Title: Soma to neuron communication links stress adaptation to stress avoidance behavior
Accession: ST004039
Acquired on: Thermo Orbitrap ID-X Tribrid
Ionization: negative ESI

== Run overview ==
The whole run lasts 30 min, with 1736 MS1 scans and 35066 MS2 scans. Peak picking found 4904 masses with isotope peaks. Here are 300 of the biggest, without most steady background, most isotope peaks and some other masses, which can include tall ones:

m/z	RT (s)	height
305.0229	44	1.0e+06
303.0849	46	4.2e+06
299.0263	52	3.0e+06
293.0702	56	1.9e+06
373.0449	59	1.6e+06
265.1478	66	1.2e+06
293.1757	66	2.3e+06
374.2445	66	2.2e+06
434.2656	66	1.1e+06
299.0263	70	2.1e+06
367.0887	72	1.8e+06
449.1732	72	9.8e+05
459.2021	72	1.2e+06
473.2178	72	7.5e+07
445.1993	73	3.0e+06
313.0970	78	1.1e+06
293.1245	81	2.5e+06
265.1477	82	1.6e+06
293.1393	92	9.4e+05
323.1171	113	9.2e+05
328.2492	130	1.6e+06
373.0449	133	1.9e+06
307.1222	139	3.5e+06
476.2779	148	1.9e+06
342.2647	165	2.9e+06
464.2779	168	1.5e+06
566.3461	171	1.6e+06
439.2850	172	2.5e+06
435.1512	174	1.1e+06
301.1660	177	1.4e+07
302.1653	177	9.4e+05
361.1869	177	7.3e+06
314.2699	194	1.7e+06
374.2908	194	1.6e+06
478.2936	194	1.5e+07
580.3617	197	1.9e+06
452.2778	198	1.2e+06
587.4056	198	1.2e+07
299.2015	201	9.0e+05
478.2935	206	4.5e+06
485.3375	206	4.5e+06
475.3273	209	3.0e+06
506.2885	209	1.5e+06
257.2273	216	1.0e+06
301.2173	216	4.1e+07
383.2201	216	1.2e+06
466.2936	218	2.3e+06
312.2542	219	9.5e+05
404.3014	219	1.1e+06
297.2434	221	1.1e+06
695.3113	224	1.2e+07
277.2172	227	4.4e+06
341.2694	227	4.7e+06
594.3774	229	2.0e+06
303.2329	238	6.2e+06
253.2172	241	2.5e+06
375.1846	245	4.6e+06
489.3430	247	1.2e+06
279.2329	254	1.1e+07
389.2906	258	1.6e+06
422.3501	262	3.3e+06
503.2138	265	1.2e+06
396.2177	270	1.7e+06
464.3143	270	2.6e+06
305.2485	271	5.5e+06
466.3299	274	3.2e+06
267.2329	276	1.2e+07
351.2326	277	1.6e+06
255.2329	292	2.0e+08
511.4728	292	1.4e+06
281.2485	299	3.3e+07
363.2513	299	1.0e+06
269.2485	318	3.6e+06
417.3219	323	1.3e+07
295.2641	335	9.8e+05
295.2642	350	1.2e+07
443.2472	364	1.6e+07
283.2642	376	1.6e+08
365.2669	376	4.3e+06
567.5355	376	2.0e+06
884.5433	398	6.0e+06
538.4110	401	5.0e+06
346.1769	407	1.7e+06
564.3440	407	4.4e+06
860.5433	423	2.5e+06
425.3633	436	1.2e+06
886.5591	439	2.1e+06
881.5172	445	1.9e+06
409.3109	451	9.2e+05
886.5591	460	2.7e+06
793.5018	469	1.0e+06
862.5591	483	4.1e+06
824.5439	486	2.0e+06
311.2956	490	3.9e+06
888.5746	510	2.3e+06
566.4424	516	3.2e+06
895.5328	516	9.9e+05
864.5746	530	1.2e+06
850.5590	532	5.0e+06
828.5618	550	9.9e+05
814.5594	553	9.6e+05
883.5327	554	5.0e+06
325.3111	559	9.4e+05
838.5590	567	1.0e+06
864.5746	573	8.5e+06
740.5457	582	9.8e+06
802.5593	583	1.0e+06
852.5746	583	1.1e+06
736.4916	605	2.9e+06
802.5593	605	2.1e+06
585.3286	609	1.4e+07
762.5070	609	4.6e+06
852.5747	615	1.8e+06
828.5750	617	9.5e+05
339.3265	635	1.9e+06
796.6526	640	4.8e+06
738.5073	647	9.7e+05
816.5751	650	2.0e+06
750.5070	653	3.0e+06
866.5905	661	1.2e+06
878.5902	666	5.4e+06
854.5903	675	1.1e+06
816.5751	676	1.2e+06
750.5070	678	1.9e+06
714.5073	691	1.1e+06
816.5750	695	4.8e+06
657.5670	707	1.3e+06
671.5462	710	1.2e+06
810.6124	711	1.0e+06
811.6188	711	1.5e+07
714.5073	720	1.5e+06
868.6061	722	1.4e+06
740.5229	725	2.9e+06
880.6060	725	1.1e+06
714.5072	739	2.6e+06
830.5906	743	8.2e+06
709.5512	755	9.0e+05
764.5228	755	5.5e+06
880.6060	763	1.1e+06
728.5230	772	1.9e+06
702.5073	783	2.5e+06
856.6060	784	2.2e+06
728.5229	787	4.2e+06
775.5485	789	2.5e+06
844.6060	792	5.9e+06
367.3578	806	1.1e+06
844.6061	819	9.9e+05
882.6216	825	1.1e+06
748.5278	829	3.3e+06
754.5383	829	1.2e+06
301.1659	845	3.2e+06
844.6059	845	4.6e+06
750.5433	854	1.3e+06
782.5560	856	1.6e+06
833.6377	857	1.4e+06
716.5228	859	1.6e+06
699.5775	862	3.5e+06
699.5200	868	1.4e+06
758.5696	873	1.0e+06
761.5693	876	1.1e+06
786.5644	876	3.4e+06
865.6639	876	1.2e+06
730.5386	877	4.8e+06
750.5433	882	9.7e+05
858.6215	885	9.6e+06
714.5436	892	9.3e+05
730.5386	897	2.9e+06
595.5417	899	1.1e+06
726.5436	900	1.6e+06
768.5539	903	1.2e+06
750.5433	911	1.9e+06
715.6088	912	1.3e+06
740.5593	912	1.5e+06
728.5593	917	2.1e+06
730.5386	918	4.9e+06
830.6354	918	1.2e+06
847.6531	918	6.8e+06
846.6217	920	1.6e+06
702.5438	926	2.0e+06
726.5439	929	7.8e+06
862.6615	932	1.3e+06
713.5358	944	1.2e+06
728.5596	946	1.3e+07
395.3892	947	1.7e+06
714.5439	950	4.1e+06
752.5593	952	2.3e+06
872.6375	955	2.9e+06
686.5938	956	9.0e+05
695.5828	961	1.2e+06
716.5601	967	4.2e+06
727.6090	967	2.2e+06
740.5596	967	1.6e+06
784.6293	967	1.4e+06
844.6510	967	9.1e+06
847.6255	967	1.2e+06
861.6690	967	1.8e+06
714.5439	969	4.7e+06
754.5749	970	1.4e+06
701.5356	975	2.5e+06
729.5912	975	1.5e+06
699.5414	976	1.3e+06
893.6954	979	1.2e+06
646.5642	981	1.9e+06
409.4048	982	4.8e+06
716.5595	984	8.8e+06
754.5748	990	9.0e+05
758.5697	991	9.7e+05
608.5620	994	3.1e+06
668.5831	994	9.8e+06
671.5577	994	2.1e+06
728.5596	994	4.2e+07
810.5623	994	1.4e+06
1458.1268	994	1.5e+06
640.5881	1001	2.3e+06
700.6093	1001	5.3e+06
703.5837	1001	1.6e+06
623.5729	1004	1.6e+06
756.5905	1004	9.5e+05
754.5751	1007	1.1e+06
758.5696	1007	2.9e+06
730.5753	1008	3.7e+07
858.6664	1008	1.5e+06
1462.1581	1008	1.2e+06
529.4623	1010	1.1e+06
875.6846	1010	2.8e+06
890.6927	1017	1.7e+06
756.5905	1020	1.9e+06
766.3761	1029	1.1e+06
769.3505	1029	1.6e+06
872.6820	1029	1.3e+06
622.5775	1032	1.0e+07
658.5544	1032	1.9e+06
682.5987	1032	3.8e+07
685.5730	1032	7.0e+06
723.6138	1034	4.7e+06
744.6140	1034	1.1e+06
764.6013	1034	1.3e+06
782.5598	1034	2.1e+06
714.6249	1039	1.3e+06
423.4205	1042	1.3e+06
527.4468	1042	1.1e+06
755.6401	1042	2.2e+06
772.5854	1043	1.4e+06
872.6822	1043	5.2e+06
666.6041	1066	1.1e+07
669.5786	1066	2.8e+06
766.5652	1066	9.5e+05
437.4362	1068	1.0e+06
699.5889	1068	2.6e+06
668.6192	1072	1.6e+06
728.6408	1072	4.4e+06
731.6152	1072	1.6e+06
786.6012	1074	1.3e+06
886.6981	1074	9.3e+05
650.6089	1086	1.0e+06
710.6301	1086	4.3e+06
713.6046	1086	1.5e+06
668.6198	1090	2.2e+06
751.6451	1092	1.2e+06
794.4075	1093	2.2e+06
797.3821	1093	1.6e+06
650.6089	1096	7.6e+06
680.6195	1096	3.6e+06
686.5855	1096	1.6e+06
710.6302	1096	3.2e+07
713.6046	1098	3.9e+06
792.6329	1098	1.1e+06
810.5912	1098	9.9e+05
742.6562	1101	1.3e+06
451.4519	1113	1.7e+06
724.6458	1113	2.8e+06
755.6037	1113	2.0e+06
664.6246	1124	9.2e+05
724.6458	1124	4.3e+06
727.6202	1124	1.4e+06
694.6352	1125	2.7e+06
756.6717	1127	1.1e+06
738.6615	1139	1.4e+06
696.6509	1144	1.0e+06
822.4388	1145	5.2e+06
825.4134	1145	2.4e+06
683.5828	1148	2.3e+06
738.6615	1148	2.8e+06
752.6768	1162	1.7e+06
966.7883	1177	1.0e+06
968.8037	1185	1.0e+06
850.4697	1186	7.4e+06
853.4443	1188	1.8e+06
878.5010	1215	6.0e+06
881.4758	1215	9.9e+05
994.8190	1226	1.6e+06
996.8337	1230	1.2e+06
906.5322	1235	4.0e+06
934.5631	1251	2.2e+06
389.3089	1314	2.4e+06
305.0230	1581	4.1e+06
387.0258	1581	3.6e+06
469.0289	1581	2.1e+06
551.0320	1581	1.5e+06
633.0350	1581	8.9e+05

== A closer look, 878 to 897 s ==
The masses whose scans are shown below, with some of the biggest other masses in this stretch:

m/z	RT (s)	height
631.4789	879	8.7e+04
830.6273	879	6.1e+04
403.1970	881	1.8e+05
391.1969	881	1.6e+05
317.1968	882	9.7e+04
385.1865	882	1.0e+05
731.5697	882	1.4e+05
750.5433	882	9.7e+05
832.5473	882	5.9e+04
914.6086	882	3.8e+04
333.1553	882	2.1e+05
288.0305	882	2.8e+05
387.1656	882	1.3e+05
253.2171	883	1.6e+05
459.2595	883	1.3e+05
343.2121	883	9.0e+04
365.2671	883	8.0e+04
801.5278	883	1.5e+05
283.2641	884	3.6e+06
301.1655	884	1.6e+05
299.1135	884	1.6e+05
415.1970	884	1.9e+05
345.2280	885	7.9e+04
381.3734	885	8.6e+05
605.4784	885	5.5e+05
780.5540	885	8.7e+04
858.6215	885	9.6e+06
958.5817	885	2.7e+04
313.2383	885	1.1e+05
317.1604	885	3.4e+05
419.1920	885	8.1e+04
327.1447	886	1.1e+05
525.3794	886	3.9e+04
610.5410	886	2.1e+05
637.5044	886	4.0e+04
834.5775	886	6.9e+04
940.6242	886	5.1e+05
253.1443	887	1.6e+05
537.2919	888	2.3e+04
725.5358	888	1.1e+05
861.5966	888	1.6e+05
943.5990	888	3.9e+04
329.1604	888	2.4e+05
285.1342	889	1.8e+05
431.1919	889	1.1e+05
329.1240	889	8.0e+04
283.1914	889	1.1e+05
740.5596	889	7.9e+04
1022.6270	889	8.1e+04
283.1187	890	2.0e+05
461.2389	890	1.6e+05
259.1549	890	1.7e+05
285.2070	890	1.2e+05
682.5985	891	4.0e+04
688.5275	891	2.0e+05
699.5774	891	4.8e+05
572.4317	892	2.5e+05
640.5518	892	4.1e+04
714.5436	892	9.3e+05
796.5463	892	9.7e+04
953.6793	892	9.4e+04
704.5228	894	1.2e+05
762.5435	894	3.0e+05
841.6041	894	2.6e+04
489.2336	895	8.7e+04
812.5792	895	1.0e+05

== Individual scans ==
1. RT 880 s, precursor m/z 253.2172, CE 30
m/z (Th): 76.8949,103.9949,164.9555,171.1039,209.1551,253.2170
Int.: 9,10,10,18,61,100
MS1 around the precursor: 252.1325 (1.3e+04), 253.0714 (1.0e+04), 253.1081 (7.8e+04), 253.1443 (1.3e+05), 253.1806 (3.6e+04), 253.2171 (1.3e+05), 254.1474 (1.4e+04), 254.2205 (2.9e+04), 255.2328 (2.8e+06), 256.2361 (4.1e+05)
Composition C16H29O2-; not identified further. May be an in-source fragment. (p = 0.98).
Assigned peaks:
- 209.1551 C13H21O2- (C3H8 lost)
- 253.2170 precursor

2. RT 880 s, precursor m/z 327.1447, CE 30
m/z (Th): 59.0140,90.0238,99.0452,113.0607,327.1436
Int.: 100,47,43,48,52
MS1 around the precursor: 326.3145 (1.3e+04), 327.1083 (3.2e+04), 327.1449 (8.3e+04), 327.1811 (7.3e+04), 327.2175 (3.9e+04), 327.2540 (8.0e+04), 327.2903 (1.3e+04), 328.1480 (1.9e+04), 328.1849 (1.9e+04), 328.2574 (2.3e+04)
Tentative composition C16H23O7-. (p = 0.72) The spectrum may be mixed.
Assigned peaks:
- 59.0140 C2H3O2-
- 99.0452 C5H7O2-
- 113.0607 C6H9O2-
- 327.1436 precursor

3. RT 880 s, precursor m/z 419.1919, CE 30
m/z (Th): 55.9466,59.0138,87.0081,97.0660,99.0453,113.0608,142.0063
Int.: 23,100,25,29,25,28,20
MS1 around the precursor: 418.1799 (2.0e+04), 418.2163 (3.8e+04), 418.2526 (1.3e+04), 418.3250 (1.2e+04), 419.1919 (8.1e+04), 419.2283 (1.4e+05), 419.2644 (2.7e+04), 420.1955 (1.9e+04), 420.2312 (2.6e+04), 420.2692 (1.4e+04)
Composition C19H31O10-; not identified further. This scan alone may not settle the call. (p = 0.94) The spectrum may be mixed.
Assigned peaks:
- 59.0138 C2H3O2-
- 87.0081 C3H3O3-
- 97.0660 C6H9O-
- 99.0453 C5H7O2-
- 113.0608 C6H9O2-

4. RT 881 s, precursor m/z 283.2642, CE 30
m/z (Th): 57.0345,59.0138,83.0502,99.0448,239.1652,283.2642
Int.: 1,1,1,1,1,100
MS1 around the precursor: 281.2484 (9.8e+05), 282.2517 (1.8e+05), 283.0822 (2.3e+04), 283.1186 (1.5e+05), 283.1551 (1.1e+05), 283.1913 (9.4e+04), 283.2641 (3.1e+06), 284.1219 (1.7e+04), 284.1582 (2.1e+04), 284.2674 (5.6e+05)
Composition C18H35O2-; not identified further. (p = 1.00). Likely class: Fatty Acyls. May be an in-source fragment.
Assigned peaks:
- 57.0345 C3H5O-
- 59.0138 C2H3O2-
- 83.0502 C5H7O-
- 99.0448 C5H7O2-
- 283.2642 precursor

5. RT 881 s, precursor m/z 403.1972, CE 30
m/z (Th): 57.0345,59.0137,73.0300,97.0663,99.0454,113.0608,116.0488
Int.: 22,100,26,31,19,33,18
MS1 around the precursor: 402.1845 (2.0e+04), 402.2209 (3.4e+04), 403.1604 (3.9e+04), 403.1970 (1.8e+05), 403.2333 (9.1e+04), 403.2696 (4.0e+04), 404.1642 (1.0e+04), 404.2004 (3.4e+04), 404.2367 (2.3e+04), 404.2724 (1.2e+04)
Composition C19H31O9-; not identified further. (p = 0.99).
Assigned peaks:
- 57.0345 C3H5O-
- 59.0137 C2H3O2-
- 73.0300 C3H5O2-
- 97.0663 C6H9O-
- 99.0454 C5H7O2-
- 113.0608 C6H9O2-

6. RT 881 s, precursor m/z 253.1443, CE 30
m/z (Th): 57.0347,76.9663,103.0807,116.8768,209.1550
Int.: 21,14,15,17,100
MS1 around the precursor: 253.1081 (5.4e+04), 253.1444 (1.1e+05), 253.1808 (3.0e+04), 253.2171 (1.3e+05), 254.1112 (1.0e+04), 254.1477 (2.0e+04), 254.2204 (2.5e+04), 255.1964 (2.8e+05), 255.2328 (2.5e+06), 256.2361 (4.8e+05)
Tentatively C=C1C(=O)OC(CCCCCCCC)C1C(=O)O or a related isomer (C14H22O4, [M-H]-). (p = 0.59) The spectrum may be mixed.
Assigned peaks:
- 57.0347 C3H5O-
- 209.1550 C13H21O2- (CO2 lost)
Candidates for C14H22O4 [M-H]-, with the chance of each:
- C=C1C(=O)OC(CCCCCCCC)C1C(=O)O 32%
- 4-methyl-2-octyl-5-oxo-2H-furan-3-carboxylic acid, CCCCCCCCC1OC(=O)C(C)=C1C(=O)O 5%
- other 63%

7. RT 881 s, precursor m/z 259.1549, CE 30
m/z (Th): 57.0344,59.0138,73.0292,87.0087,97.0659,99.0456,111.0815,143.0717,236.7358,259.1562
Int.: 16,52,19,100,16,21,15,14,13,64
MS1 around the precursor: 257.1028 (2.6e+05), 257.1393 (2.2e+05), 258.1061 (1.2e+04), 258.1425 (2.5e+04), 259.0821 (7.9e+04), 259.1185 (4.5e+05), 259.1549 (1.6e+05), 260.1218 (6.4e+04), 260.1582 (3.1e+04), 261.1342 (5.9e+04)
Composition C13H23O5-; not identified further. (p = 1.00).
Assigned peaks:
- 57.0344 C3H5O-
- 59.0138 C2H3O2-
- 73.0292 C3H5O2-
- 87.0087 C3H3O3-
- 97.0659 C6H9O-
- 99.0456 C5H7O2-
- 111.0815 C7H11O-
- 143.0717 C7H11O3-
- 259.1562 precursor

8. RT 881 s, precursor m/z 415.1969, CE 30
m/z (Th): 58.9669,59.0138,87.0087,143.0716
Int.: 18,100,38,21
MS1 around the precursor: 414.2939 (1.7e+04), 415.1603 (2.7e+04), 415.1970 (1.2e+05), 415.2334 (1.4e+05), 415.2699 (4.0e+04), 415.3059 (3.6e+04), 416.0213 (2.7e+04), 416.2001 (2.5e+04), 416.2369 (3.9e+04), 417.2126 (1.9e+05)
Tentative composition C20H31O9-. (p = 0.71) The spectrum may be mixed.
Assigned peaks:
- 59.0138 C2H3O2-
- 87.0087 C3H3O3-
- 143.0716 C7H11O3-

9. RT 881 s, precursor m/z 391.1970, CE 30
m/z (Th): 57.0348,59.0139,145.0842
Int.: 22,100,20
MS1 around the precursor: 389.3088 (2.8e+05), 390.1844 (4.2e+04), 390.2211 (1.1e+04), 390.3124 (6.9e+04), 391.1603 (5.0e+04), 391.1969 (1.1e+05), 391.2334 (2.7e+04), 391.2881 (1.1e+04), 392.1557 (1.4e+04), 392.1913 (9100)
Tentative composition C18H31O9-. (p = 0.64).
Assigned peaks:
- 57.0348 C3H5O-
- 59.0139 C2H3O2-

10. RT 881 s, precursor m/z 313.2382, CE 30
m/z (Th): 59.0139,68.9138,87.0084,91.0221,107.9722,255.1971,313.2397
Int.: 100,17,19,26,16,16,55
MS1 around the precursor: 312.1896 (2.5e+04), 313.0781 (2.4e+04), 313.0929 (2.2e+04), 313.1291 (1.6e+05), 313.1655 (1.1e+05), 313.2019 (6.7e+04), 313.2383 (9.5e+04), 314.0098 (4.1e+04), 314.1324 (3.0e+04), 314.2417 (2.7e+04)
Tentative composition C18H33O4-. (p = 0.87) The spectrum may be mixed.
Assigned peaks:
- 59.0139 C2H3O2-
- 87.0084 C3H3O3-
- 255.1971 C15H27O3- (C3H6O lost)
- 313.2397 precursor

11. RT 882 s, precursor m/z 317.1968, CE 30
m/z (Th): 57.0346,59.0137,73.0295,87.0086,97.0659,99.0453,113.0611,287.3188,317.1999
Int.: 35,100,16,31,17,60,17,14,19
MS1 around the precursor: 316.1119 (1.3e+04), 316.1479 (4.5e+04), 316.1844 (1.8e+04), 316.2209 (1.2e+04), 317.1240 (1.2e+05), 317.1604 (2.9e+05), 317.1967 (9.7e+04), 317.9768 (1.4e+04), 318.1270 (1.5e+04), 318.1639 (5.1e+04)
Composition C16H29O6-; not identified further. (p = 0.98).
Assigned peaks:
- 57.0346 C3H5O-
- 59.0137 C2H3O2-
- 73.0295 C3H5O2-
- 87.0086 C3H3O3-
- 97.0659 C6H9O-
- 99.0453 C5H7O2-
- 113.0611 C6H9O2-
- 317.1999 precursor

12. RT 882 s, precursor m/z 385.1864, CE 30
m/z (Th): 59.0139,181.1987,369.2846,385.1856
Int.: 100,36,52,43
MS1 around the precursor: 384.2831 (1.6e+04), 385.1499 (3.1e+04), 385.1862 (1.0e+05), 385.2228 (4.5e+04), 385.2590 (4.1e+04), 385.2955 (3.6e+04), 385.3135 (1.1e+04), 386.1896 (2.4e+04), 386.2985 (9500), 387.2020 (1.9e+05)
Tentative composition C19H29O8-. (p = 0.64) The spectrum may be mixed.
Assigned peaks:
- 59.0139 C2H3O2-
- 385.1856 precursor

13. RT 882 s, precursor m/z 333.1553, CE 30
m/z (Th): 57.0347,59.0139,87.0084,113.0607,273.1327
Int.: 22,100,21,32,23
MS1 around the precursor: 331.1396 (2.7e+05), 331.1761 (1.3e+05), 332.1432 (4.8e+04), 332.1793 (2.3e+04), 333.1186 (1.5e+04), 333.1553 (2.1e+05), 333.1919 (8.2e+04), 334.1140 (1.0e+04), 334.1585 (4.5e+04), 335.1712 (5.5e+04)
Composition C15H25O8-; not identified further. (p = 0.98).
Assigned peaks:
- 57.0347 C3H5O-
- 59.0139 C2H3O2-
- 87.0084 C3H3O3-
- 113.0607 C6H9O2-

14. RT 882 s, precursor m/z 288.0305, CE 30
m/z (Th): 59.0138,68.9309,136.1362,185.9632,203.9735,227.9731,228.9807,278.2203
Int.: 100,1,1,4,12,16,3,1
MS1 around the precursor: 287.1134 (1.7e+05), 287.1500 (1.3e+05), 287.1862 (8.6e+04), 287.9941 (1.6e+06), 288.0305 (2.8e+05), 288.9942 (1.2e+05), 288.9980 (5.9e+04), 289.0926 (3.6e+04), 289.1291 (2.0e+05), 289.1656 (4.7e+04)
Tentative formulas, best first: C7H15NO7PS-, score 0.10. The spectrum may be mixed.

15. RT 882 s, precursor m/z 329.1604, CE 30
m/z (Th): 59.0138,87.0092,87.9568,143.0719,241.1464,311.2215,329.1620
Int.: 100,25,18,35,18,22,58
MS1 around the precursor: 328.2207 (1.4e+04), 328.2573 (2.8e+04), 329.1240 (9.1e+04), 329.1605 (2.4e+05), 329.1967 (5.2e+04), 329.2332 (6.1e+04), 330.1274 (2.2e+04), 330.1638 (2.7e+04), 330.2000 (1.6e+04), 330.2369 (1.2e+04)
Composition C16H25O7-; not identified further. This scan alone may not settle the call. (p = 0.94).
Assigned peaks:
- 59.0138 C2H3O2-
- 87.0092 C3H3O3-
- 143.0719 C7H11O3-
- 329.1620 precursor

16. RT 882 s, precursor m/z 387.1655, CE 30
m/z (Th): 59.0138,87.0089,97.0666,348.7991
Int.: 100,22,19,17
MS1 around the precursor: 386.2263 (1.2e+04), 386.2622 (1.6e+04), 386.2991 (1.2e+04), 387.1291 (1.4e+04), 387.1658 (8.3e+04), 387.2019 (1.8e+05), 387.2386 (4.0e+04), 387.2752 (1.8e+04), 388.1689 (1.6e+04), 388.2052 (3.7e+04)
Composition C18H27O9-; not identified further. (p = 0.98).
Assigned peaks:
- 59.0138 C2H3O2-
- 87.0089 C3H3O3-
- 97.0666 C6H9O-

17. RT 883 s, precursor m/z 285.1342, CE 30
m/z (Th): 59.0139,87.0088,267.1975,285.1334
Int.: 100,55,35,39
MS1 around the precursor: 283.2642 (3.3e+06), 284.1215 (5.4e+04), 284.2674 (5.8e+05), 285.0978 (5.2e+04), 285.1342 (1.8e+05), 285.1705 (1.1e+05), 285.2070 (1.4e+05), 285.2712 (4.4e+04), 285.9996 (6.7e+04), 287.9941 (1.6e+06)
Tentative composition C14H21O6-. (p = 0.57) The spectrum may be mixed.
Assigned peaks:
- 59.0139 C2H3O2-
- 87.0088 C3H3O3-
- 285.1334 precursor

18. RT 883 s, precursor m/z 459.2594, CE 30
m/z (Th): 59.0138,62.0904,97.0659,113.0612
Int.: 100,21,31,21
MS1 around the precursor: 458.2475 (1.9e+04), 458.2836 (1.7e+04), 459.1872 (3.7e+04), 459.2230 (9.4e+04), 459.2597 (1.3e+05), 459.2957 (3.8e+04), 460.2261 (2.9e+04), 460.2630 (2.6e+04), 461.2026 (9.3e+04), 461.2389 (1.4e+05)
Tentative composition C23H39O9-. (p = 0.58) The spectrum may be mixed.
Assigned peaks:
- 59.0138 C2H3O2-
- 97.0659 C6H9O-
- 113.0612 C6H9O2-

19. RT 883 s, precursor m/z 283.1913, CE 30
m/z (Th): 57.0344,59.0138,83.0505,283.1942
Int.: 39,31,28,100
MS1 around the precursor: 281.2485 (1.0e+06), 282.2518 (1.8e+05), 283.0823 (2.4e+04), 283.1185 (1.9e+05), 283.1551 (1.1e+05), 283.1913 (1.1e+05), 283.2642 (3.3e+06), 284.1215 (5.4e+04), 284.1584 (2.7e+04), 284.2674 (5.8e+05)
Ion C16H27O4-, likely [M-H]- of C16H28O4; structure open. (p = 0.74) The spectrum may be mixed.
Assigned peaks:
- 57.0344 C3H5O-
- 59.0138 C2H3O2-
- 83.0505 C5H7O-
- 283.1942 precursor

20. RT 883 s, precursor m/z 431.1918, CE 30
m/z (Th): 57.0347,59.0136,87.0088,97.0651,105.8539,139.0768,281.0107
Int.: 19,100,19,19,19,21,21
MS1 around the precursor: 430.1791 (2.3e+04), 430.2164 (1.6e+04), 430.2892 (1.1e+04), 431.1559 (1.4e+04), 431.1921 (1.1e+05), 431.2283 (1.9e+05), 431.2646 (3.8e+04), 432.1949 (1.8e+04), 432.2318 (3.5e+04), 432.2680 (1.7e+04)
Composition C20H31O10-; not identified further. (p = 0.95).
Assigned peaks:
- 57.0347 C3H5O-
- 59.0136 C2H3O2-
- 87.0088 C3H3O3-
- 97.0651 C6H9O-
- 139.0768 C8H11O2-

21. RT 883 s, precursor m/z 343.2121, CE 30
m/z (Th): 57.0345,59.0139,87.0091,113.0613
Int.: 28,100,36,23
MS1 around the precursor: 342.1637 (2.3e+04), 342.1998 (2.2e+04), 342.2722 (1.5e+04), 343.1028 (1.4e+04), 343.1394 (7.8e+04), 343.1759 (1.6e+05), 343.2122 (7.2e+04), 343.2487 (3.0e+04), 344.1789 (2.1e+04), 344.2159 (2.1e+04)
Composition C18H31O6-; not identified further. (p = 0.99).
Assigned peaks:
- 57.0345 C3H5O-
- 59.0139 C2H3O2-
- 87.0091 C3H3O3-
- 113.0613 C6H9O2-

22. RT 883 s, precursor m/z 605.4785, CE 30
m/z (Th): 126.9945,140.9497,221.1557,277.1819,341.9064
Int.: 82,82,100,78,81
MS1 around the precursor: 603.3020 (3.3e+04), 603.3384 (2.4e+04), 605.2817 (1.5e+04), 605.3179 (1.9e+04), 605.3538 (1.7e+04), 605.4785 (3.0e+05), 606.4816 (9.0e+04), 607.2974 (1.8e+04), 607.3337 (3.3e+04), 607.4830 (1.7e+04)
Tentative composition C37H65O6-. This scan alone may not settle the call. Much of the strong signal is not assigned to this ion.

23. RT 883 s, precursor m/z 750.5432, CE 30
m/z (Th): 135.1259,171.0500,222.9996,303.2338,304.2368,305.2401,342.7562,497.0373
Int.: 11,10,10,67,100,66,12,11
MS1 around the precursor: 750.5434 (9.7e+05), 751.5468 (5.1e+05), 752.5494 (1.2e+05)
Composition C43H77NO7P-; not identified further. This scan alone may not settle the call.

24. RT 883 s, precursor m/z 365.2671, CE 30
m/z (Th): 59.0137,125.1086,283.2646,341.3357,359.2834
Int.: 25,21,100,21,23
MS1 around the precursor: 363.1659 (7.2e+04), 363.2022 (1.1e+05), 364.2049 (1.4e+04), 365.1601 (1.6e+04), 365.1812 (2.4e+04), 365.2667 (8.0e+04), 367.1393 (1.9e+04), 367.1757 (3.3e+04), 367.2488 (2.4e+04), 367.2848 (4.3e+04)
Tentative composition C20H38NaO4-. This ion alone may not settle the call. (p = 0.76).
Assigned peaks:
- 59.0137 C2H3O2-
- 283.2646 C18H35O2- (C2H3NaO2 lost)

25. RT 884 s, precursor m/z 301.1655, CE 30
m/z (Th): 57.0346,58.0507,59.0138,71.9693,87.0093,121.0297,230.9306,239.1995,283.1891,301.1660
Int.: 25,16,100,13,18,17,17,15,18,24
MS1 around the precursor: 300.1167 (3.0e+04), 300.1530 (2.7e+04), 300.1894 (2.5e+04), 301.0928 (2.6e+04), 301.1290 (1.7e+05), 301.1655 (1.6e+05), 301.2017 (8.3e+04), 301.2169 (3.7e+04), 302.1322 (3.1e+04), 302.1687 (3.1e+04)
Composition C15H25O6-; not identified further. (p = 0.99).
Assigned peaks:
- 57.0346 C3H5O-
- 59.0138 C2H3O2-
- 87.0093 C3H3O3-
- 121.0297 C7H5O2-
- 301.1660 precursor

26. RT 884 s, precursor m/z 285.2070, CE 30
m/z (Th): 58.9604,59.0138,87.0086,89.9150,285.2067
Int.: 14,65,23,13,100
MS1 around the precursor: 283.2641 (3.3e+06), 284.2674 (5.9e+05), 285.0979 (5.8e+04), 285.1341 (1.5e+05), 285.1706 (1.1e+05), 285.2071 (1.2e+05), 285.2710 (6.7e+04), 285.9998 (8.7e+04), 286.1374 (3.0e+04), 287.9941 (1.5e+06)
Composition C16H29O4-; not identified further. (p = 0.96).
Assigned peaks:
- 59.0138 C2H3O2-
- 87.0086 C3H3O3-
- 285.2067 precursor

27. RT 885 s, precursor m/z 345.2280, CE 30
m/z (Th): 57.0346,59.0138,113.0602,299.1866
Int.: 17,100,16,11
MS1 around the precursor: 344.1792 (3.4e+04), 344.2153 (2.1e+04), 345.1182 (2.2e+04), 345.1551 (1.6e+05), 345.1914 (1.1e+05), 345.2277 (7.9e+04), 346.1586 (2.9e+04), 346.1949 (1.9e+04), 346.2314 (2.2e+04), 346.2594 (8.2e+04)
Composition C18H33O6-; not identified further. (p = 0.94).
Assigned peaks:
- 57.0346 C3H5O-
- 59.0138 C2H3O2-
- 113.0602 C6H9O2-
- 299.1866 C16H27O5- (C2H6O lost)

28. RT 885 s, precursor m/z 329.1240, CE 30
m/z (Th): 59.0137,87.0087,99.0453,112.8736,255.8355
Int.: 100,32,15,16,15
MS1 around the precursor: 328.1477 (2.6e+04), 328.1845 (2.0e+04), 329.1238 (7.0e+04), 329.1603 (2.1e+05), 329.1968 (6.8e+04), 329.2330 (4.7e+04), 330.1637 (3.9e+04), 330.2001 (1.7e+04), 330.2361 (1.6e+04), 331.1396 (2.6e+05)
Composition C15H21O8-; not identified further. (p = 0.95).
Assigned peaks:
- 59.0137 C2H3O2-
- 87.0087 C3H3O3-
- 99.0453 C5H7O2-

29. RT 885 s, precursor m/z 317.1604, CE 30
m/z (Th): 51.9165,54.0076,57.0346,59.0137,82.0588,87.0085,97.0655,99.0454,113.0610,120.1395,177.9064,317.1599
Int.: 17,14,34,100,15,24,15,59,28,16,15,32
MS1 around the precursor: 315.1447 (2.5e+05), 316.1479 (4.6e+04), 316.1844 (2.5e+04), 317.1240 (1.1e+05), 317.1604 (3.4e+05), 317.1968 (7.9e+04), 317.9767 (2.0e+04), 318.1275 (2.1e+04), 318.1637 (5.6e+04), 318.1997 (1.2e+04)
Composition C15H25O7-; not identified further. (p = 0.92).
Assigned peaks:
- 57.0346 C3H5O-
- 59.0137 C2H3O2-
- 87.0085 C3H3O3-
- 97.0655 C6H9O-
- 99.0454 C5H7O2-
- 113.0610 C6H9O2-
- 317.1599 precursor

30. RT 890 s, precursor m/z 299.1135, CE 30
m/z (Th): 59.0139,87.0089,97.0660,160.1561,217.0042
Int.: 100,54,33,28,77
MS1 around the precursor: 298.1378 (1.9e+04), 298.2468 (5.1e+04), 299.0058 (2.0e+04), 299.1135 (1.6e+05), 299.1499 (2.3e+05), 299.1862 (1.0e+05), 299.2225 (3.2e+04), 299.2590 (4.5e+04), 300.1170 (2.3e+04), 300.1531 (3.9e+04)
Tentative composition C14H19O7-. This scan alone may not settle the call. (p = 0.83) The spectrum may be mixed.
Assigned peaks:
- 59.0139 C2H3O2-
- 87.0089 C3H3O3-
- 97.0660 C6H9O-

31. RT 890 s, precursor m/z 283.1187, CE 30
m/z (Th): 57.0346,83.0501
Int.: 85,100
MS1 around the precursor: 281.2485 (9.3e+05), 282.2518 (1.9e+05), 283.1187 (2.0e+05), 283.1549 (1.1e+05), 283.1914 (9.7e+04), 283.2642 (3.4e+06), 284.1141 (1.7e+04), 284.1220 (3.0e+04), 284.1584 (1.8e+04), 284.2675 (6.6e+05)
Tentative composition C14H19O6-. (p = 0.61) The spectrum may be mixed.
Assigned peaks:
- 57.0346 C3H5O-
- 83.0501 C5H7O-

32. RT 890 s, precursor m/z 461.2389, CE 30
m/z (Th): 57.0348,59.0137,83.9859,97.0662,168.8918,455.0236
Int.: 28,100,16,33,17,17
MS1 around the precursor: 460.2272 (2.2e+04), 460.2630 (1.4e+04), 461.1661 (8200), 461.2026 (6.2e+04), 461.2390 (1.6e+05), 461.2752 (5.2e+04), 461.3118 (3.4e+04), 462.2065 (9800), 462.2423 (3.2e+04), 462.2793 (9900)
Tentative composition C22H37O10-. (p = 0.70).
Assigned peaks:
- 57.0348 C3H5O-
- 59.0137 C2H3O2-
- 83.9859 C3O3-•
- 97.0662 C6H9O-

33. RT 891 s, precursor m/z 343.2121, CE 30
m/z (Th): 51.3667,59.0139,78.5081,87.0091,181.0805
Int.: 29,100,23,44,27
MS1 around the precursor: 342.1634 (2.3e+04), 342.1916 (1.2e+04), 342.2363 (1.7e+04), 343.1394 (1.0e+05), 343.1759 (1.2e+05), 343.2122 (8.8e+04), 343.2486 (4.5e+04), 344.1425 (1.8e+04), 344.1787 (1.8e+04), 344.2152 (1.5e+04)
Composition C18H31O6-; not identified further. (p = 0.92) The spectrum may be mixed.
Assigned peaks:
- 59.0139 C2H3O2-
- 87.0091 C3H3O3-

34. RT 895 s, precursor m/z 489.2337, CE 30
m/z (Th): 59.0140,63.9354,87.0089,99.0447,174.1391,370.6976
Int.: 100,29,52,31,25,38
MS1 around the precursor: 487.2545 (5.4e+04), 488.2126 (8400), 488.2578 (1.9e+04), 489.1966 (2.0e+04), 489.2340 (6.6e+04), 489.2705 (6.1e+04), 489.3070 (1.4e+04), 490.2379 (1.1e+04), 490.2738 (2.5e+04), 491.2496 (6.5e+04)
Composition C23H37O11-; not identified further. This ion alone may not settle the call. (p = 0.95).
Assigned peaks:
- 59.0140 C2H3O2-
- 87.0089 C3H3O3-
- 99.0447 C5H7O2-

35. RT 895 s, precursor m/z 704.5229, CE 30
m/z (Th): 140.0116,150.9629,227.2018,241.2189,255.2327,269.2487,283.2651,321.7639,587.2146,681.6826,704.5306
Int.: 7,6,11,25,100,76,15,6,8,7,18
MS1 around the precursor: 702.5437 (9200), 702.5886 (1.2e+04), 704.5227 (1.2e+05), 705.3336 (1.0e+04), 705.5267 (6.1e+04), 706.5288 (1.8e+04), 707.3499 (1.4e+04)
phosphatidylethanolamine; PE 16:0_17:0; C38H76NO8P; [M-H]-.
Assigned peaks:
- 140.0116 C2H7NO4P-
- 227.2018 C14H27O2-
- 255.2327 C16H31O2-
- 269.2487 C17H33O2-
- 283.2651 C18H35O2-
- 704.5306 precursor

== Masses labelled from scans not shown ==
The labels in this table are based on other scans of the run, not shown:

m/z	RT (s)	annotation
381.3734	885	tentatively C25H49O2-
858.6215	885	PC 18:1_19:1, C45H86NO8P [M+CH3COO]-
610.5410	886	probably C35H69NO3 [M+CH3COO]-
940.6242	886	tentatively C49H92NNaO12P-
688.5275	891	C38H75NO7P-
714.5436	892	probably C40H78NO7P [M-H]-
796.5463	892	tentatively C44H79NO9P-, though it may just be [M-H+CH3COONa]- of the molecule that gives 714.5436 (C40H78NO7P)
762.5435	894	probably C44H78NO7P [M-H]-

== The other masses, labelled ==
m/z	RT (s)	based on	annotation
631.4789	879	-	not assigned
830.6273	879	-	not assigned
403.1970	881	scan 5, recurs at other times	C19H31O9- (perhaps background, or a peak's tail)
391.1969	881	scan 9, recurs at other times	tentatively C18H31O9- (perhaps background, or a peak's tail)
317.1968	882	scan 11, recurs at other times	C16H29O6- (perhaps background, or a peak's tail)
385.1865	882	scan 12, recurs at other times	tentatively C19H29O8- (the spectrum may be mixed) (perhaps background, or a peak's tail)
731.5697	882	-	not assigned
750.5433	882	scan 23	probably C43H77NO7P-
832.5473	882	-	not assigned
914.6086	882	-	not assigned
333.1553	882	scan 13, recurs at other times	C15H25O8- (perhaps background, or a peak's tail)
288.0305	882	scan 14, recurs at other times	not assigned (perhaps background, or a peak's tail)
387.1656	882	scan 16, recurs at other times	C18H27O9- (perhaps background, or a peak's tail)
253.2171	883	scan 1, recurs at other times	C16H29O2- (perhaps background, or a peak's tail)
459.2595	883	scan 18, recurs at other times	tentatively C23H39O9- (the spectrum may be mixed) (perhaps background, or a peak's tail)
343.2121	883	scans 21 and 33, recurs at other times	C18H31O6- (perhaps background, or a peak's tail)
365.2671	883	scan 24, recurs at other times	tentatively C20H38NaO4- (perhaps background, or a peak's tail)
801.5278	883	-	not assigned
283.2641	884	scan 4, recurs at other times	C18H35O2- (perhaps background, or a peak's tail)
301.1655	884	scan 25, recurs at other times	C15H25O6- (perhaps background, or a peak's tail)
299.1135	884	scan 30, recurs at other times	tentatively C14H19O7- (the spectrum may be mixed) (perhaps background, or a peak's tail)
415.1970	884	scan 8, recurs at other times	tentatively C20H31O9- (the spectrum may be mixed) (perhaps background, or a peak's tail)
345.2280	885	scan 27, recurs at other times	C18H33O6- (perhaps background, or a peak's tail)
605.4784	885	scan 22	tentatively C37H65O6- (the spectrum may be mixed)
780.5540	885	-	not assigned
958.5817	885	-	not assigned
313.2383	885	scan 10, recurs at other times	tentatively C18H33O4- (the spectrum may be mixed) (perhaps background, or a peak's tail)
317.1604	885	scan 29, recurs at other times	C15H25O7- (perhaps background, or a peak's tail)
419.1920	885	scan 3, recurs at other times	probably C19H31O10- (the spectrum may be mixed) (perhaps background, or a peak's tail)
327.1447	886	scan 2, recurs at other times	tentatively C16H23O7- (the spectrum may be mixed) (perhaps background, or a peak's tail)
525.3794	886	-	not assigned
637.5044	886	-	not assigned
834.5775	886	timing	probably [M+Cl]- of the molecule that gives 858.6215 (PC 18:1_19:1)
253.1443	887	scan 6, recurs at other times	tentatively C=C1C(=O)OC(CCCCCCCC)C1C(=O)O or an isomer, C14H22O4 [M-H]- (the spectrum may be mixed) (perhaps background, or a peak's tail)
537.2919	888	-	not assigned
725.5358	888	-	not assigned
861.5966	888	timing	probably [M+NO3]- of the molecule that gives 858.6215 (PC 18:1_19:1)
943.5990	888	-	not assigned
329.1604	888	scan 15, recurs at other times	probably C16H25O7- (perhaps background, or a peak's tail)
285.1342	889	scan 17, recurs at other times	tentatively C14H21O6- (the spectrum may be mixed) (perhaps background, or a peak's tail)
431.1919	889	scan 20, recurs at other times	C20H31O10- (perhaps background, or a peak's tail)
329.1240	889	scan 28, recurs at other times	C15H21O8- (perhaps background, or a peak's tail)
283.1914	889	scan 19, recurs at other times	probably C16H28O4 [M-H]- (the spectrum may be mixed) (perhaps background, or a peak's tail)
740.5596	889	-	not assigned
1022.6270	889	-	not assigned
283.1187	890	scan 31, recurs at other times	tentatively C14H19O6- (the spectrum may be mixed) (perhaps background, or a peak's tail)
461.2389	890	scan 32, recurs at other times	tentatively C22H37O10- (perhaps background, or a peak's tail)
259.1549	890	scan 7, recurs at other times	C13H23O5- (perhaps background, or a peak's tail)
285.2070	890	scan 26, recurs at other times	C16H29O4- (perhaps background, or a peak's tail)
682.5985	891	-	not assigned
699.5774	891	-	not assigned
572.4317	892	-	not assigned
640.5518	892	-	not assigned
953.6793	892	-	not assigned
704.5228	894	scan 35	PE 16:0_17:0, C38H76NO8P [M-H]-
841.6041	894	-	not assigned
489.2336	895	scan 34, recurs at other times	probably C23H37O11- (perhaps background, or a peak's tail)
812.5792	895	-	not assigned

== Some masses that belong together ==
- At 885 s, 3 masses probably come from one molecule, PC 18:1_19:1 (C45H86NO8P): 858.6215 [M+CH3COO]-, 834.5775 [M+Cl]- and 861.5966 [M+NO3]-.